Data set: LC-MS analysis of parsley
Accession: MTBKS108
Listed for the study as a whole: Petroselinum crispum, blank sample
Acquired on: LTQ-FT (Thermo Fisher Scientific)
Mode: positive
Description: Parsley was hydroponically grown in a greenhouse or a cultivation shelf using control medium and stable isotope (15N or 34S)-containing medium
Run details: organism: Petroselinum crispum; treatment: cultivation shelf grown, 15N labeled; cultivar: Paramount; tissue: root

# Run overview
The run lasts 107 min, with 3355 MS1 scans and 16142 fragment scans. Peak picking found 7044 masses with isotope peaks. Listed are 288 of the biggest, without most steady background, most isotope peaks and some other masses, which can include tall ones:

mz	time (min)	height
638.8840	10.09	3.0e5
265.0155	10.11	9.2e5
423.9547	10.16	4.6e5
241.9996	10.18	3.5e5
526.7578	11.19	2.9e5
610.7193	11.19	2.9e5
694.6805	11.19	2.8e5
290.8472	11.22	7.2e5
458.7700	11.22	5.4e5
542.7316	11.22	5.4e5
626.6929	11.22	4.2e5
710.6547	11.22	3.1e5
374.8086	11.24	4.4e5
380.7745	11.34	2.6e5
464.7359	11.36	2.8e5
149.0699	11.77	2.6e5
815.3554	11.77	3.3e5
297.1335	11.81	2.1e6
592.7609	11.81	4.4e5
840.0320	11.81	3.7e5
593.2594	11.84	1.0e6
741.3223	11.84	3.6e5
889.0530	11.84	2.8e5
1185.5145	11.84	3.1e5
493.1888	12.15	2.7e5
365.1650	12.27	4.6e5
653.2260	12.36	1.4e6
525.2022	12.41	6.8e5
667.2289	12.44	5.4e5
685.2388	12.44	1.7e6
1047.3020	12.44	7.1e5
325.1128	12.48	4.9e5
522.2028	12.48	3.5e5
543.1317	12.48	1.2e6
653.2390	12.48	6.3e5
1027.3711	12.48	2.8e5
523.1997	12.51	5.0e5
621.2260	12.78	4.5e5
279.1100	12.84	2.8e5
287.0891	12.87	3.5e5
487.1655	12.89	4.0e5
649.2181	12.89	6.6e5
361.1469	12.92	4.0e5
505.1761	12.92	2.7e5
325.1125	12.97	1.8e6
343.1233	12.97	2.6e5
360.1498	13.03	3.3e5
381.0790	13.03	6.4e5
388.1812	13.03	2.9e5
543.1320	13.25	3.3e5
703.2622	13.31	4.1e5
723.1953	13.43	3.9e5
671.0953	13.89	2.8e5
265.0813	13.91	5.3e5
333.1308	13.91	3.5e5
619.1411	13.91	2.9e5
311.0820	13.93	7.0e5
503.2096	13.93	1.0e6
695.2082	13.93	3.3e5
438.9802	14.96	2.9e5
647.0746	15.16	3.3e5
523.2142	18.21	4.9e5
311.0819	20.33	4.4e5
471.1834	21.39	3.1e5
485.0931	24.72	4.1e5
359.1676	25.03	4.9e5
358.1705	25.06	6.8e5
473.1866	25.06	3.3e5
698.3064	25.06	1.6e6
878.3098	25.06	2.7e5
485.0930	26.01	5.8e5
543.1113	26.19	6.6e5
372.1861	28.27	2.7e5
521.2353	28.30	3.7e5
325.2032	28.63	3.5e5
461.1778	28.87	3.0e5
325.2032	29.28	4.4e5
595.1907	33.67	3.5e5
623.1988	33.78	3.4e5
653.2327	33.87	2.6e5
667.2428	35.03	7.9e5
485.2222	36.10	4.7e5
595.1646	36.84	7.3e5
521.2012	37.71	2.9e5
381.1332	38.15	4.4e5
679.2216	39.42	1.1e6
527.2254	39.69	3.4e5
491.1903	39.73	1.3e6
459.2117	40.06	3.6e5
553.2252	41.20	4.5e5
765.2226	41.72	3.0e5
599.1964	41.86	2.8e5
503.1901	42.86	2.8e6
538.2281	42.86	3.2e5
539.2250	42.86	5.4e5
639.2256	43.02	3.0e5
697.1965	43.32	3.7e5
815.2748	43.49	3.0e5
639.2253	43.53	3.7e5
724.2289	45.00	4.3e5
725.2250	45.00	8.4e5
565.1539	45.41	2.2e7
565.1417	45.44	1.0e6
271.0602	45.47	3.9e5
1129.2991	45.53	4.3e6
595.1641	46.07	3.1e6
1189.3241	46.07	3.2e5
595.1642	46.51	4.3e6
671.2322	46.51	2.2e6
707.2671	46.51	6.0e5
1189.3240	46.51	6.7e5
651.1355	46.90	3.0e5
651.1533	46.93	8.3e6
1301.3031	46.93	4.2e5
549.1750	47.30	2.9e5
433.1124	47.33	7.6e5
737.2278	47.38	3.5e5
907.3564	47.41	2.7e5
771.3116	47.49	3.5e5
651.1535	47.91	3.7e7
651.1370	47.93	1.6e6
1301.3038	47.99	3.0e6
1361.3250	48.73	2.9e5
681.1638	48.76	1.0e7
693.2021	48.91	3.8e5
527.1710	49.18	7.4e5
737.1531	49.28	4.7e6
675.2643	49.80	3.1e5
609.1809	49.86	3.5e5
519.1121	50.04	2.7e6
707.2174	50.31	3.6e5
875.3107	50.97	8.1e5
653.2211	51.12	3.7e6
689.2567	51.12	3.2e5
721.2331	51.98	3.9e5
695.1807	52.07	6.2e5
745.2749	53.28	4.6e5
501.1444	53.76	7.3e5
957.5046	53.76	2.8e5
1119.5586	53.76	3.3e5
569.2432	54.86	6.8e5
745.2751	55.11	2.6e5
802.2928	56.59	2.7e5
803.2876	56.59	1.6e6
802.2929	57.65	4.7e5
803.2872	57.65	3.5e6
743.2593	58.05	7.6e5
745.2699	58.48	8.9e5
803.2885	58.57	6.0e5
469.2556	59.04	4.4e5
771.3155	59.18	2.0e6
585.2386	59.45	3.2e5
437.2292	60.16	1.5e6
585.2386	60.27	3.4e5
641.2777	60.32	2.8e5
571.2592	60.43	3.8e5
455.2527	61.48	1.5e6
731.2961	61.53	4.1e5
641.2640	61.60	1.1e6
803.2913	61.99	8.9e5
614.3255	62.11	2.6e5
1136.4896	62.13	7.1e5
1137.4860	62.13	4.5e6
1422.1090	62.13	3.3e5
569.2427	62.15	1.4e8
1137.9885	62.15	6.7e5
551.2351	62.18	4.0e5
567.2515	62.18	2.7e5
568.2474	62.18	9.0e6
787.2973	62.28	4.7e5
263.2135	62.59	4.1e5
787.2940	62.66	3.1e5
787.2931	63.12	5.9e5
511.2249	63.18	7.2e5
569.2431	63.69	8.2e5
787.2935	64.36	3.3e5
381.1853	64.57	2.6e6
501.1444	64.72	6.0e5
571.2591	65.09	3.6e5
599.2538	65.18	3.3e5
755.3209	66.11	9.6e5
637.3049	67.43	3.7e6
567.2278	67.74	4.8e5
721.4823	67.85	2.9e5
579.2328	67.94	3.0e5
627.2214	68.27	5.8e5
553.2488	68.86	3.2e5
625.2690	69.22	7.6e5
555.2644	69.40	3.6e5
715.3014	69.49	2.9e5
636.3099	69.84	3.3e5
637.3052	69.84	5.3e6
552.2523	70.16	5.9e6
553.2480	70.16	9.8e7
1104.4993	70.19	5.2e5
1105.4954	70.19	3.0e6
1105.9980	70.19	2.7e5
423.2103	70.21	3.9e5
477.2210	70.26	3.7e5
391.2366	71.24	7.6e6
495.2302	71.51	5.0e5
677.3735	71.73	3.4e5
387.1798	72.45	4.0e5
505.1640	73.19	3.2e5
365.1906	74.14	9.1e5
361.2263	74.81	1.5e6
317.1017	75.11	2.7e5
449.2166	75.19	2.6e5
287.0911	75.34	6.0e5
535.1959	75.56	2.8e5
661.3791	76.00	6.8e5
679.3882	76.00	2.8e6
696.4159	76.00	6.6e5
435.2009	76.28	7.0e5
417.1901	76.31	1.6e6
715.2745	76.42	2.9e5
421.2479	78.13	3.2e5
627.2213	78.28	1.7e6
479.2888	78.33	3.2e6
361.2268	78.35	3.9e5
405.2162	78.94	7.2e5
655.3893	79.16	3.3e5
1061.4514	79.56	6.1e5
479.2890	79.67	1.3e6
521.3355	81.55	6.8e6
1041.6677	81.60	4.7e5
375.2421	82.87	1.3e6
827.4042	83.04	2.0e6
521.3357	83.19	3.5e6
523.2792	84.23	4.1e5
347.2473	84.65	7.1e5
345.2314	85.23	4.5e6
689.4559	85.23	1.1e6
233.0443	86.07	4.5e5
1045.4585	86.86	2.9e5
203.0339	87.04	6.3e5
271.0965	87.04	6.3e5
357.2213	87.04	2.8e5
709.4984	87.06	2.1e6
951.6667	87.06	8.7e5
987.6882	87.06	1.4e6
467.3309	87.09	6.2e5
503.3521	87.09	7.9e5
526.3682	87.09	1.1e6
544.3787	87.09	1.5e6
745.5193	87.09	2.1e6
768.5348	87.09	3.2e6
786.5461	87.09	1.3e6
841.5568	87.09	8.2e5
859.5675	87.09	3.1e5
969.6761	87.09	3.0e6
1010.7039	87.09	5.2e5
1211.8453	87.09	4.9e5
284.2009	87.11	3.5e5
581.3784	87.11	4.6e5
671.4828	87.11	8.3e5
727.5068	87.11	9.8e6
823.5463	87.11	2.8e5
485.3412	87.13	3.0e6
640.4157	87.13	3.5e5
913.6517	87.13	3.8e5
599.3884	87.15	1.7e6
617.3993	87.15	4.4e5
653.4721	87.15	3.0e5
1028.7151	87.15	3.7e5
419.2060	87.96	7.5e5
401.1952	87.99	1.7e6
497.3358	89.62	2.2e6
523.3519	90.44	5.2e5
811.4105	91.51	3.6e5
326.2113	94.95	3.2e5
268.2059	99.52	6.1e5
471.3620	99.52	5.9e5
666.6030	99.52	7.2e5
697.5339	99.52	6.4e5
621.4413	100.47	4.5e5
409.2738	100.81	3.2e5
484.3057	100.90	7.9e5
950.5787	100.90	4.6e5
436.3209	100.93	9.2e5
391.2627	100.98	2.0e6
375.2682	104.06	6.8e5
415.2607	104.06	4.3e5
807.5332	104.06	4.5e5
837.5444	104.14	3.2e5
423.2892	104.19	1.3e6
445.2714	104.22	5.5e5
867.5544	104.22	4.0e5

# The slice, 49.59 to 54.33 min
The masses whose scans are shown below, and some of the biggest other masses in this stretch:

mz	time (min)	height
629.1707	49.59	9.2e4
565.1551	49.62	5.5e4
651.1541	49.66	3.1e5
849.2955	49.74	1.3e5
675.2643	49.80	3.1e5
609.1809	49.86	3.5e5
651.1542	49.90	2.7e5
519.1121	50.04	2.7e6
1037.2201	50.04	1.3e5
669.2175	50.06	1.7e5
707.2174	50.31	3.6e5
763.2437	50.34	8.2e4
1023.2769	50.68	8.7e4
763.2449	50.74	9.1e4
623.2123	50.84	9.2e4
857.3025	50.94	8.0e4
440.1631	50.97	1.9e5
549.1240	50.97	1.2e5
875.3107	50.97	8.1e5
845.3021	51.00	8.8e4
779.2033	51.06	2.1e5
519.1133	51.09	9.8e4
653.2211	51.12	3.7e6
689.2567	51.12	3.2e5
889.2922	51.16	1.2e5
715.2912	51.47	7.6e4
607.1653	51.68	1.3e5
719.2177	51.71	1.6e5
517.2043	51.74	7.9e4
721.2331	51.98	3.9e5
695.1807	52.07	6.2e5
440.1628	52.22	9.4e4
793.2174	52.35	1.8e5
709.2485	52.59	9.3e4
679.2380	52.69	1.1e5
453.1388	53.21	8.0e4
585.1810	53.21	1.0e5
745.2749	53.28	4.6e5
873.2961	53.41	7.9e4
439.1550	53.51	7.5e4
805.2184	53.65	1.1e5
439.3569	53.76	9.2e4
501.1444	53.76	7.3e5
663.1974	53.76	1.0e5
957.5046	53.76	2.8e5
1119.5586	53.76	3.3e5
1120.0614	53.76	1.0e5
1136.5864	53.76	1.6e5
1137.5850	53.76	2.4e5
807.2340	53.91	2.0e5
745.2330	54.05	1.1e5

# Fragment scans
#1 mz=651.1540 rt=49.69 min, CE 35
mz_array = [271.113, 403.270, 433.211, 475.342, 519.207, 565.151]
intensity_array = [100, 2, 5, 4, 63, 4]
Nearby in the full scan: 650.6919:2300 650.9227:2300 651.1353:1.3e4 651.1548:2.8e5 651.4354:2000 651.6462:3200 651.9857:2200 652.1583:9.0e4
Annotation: Ion formula C29H31O17+; adduct and structure open. A better scan would help confirm this.

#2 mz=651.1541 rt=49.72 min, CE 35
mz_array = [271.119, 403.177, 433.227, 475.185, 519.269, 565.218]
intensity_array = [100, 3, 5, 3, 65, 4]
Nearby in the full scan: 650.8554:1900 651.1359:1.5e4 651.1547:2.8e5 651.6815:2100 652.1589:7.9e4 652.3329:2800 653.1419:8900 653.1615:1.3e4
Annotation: Ion formula C29H31O17+; adduct and structure open. A better scan would help confirm this.

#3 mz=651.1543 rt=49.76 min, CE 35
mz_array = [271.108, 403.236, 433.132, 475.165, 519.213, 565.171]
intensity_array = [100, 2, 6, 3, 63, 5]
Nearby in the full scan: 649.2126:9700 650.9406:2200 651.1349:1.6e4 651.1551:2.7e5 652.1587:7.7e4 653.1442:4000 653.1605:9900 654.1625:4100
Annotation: Ion formula C29H31O17+; adduct and structure open. A better scan would help confirm this. Some main peaks are unassigned, so the spectrum may be mixed.

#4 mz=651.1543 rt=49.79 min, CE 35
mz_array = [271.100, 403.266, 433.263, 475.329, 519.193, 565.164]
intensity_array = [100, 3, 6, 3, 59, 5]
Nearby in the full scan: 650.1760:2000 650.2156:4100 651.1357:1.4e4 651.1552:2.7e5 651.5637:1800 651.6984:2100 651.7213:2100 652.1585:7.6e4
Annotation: Ion formula C29H31O17+; adduct and structure open. A better scan would help confirm this.

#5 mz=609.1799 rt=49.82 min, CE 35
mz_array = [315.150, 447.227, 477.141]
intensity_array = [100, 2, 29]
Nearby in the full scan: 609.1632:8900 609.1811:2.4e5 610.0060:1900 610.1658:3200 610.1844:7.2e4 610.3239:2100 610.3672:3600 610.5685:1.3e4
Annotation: Best ion formula, uncertain: C28H33O15+. A better scan would help confirm this. Some main peaks are unassigned, so the spectrum may be mixed.

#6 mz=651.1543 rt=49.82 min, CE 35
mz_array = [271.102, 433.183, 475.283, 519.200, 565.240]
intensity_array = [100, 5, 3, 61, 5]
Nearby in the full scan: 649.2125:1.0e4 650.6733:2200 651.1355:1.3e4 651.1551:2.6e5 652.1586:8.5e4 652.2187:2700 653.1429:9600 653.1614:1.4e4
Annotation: Ion formula C29H31O17+; adduct and structure open. A better scan would help confirm this. (p = 0.98).
Peak formulas, by exact mass: 271.102 C9H19O9+

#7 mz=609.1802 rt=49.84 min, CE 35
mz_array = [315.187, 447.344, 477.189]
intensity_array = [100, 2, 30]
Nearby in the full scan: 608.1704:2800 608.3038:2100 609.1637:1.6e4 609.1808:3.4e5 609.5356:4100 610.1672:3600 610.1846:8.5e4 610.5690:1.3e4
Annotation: Best ion formula, uncertain: C28H33O15+. A better scan would help confirm this. Some main peaks are unassigned, so the spectrum may be mixed.

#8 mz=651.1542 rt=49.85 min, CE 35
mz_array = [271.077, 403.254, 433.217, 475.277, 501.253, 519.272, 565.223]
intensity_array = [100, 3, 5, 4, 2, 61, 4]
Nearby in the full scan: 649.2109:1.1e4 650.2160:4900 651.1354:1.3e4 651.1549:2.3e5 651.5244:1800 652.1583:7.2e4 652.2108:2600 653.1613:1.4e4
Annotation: Ion formula C29H31O17+; adduct and structure open. A better scan would help confirm this.

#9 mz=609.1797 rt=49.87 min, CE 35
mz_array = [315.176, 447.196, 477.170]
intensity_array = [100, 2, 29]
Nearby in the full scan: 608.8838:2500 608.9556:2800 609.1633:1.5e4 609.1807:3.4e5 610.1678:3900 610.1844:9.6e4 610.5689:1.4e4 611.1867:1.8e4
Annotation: Best ion formula, uncertain: C28H33O15+. A better scan would help confirm this.

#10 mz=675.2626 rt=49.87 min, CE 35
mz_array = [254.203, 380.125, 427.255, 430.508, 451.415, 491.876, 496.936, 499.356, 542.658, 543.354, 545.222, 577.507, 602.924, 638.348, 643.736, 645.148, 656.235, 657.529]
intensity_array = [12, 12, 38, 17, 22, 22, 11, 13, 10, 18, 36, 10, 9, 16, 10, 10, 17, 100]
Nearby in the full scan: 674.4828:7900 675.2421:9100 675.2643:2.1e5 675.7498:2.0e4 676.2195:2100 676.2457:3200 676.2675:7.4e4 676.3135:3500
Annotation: Best ion formula, uncertain: C32H44NaO14+. Some main peaks are unassigned, so the spectrum may be mixed.

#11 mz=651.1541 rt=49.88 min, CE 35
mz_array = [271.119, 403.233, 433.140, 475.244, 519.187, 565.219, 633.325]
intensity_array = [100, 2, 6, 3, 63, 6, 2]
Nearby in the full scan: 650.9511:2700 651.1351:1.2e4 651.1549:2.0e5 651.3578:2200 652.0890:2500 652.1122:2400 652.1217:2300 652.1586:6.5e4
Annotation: Ion formula C29H31O17+; adduct and structure open. A better scan would help confirm this.

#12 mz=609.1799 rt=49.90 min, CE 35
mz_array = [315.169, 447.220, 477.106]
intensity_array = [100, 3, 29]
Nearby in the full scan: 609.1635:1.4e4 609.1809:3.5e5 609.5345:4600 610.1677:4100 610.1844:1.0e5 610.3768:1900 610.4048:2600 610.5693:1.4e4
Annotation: Best ion formula, uncertain: C28H33O15+. A better scan would help confirm this. Some main peaks are unassigned, so the spectrum may be mixed.

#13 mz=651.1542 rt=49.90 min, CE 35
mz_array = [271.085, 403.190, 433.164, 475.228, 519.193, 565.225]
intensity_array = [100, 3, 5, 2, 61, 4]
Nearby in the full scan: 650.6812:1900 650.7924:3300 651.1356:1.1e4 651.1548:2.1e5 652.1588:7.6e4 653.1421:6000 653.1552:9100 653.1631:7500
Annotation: Ion formula C29H31O17+; adduct and structure open. A better scan would help confirm this. Some main peaks are unassigned, so the spectrum may be mixed.

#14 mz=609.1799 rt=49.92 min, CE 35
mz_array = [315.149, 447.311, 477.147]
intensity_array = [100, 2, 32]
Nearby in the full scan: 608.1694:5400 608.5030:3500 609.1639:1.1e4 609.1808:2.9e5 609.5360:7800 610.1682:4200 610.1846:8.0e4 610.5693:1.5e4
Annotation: Best ion formula, uncertain: C28H33O15+. A better scan would help confirm this. Some main peaks are unassigned, so the spectrum may be mixed.

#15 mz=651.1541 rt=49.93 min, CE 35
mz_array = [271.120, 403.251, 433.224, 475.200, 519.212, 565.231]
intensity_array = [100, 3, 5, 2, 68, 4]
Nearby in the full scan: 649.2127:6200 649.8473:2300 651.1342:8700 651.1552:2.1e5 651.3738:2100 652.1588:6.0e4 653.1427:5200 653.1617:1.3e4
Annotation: Ion formula C29H31O17+; adduct and structure open. A better scan would help confirm this.

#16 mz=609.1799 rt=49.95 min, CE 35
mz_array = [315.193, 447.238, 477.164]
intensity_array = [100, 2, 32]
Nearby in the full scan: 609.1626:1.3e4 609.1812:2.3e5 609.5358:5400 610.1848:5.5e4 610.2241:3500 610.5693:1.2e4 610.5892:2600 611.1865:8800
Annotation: Best ion formula, uncertain: C28H33O15+. A better scan would help confirm this.

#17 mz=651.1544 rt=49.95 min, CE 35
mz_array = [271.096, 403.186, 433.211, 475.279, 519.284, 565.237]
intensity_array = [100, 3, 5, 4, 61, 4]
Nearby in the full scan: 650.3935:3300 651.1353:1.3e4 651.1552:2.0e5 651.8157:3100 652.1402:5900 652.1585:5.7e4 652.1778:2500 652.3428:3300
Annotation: Ion formula C29H31O17+; adduct and structure open. A better scan would help confirm this. (p = 0.98).
Peak formulas, by exact mass: 271.096 C16H15O4+

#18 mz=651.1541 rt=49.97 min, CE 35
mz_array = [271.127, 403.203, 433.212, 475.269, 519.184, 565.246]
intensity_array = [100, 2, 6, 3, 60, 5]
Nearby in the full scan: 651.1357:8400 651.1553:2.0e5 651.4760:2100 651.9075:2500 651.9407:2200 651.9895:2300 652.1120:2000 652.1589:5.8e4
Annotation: Ion formula C29H31O17+; adduct and structure open. A better scan would help confirm this. Some main peaks are unassigned, so the spectrum may be mixed.

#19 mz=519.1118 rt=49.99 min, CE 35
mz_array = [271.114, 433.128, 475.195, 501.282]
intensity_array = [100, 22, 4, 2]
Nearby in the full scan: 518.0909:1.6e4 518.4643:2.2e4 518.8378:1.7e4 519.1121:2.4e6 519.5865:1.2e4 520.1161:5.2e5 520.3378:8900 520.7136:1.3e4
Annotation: Best ion formula, uncertain: C24H23O13+. A better scan would help confirm this.

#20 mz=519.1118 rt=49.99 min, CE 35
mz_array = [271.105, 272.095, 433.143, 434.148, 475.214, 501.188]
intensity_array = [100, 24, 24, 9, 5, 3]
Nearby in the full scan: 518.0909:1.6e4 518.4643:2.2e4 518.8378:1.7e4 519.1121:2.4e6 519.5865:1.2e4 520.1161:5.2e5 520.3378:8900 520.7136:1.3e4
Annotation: Best ion formula, uncertain: C24H23O13+. A better scan would help confirm this.

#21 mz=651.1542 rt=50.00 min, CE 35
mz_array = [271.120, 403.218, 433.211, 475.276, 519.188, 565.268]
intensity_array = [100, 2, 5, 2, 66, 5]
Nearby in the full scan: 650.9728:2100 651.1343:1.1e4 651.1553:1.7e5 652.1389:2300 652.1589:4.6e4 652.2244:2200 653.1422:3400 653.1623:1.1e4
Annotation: Ion formula C29H31O17+; adduct and structure open. A better scan would help confirm this.

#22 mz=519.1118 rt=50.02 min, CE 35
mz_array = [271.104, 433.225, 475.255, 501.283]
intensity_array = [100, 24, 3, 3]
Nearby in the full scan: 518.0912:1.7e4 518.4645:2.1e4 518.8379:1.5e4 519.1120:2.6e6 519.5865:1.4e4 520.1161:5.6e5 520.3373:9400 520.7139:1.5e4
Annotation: Best ion formula, uncertain: C24H23O13+. A better scan would help confirm this.

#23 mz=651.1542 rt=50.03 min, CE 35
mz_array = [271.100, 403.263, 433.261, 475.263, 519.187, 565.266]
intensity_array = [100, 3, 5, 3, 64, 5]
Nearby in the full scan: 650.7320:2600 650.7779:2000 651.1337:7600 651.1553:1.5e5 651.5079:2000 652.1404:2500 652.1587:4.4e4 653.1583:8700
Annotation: Ion formula C29H31O17+; adduct and structure open. A better scan would help confirm this.

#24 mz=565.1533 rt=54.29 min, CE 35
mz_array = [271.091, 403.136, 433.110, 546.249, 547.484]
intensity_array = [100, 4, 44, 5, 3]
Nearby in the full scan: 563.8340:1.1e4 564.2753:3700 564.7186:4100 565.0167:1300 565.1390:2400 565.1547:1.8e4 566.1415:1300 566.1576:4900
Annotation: Neutral losses: C5H8O4 to 433.110. Ranked ion formulas (unconfirmed): C21H29N2O16+ 0.09.

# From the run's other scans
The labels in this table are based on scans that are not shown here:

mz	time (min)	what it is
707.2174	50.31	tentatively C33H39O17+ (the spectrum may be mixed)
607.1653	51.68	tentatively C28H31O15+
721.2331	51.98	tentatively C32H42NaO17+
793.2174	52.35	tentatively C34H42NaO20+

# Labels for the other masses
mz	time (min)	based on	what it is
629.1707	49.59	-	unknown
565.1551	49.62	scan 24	unknown
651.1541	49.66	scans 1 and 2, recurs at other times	probably C29H31O17+ (perhaps background, or a peak's tail)
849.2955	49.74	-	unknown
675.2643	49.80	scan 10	tentatively C32H44NaO14+ (the spectrum may be mixed)
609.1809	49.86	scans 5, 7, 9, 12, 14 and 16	tentatively C28H33O15+ (the spectrum may be mixed)
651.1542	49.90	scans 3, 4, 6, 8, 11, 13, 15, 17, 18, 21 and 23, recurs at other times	probably C29H31O17+ (the spectrum may be mixed) (perhaps background, or a peak's tail)
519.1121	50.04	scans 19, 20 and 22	tentatively C24H23O13+
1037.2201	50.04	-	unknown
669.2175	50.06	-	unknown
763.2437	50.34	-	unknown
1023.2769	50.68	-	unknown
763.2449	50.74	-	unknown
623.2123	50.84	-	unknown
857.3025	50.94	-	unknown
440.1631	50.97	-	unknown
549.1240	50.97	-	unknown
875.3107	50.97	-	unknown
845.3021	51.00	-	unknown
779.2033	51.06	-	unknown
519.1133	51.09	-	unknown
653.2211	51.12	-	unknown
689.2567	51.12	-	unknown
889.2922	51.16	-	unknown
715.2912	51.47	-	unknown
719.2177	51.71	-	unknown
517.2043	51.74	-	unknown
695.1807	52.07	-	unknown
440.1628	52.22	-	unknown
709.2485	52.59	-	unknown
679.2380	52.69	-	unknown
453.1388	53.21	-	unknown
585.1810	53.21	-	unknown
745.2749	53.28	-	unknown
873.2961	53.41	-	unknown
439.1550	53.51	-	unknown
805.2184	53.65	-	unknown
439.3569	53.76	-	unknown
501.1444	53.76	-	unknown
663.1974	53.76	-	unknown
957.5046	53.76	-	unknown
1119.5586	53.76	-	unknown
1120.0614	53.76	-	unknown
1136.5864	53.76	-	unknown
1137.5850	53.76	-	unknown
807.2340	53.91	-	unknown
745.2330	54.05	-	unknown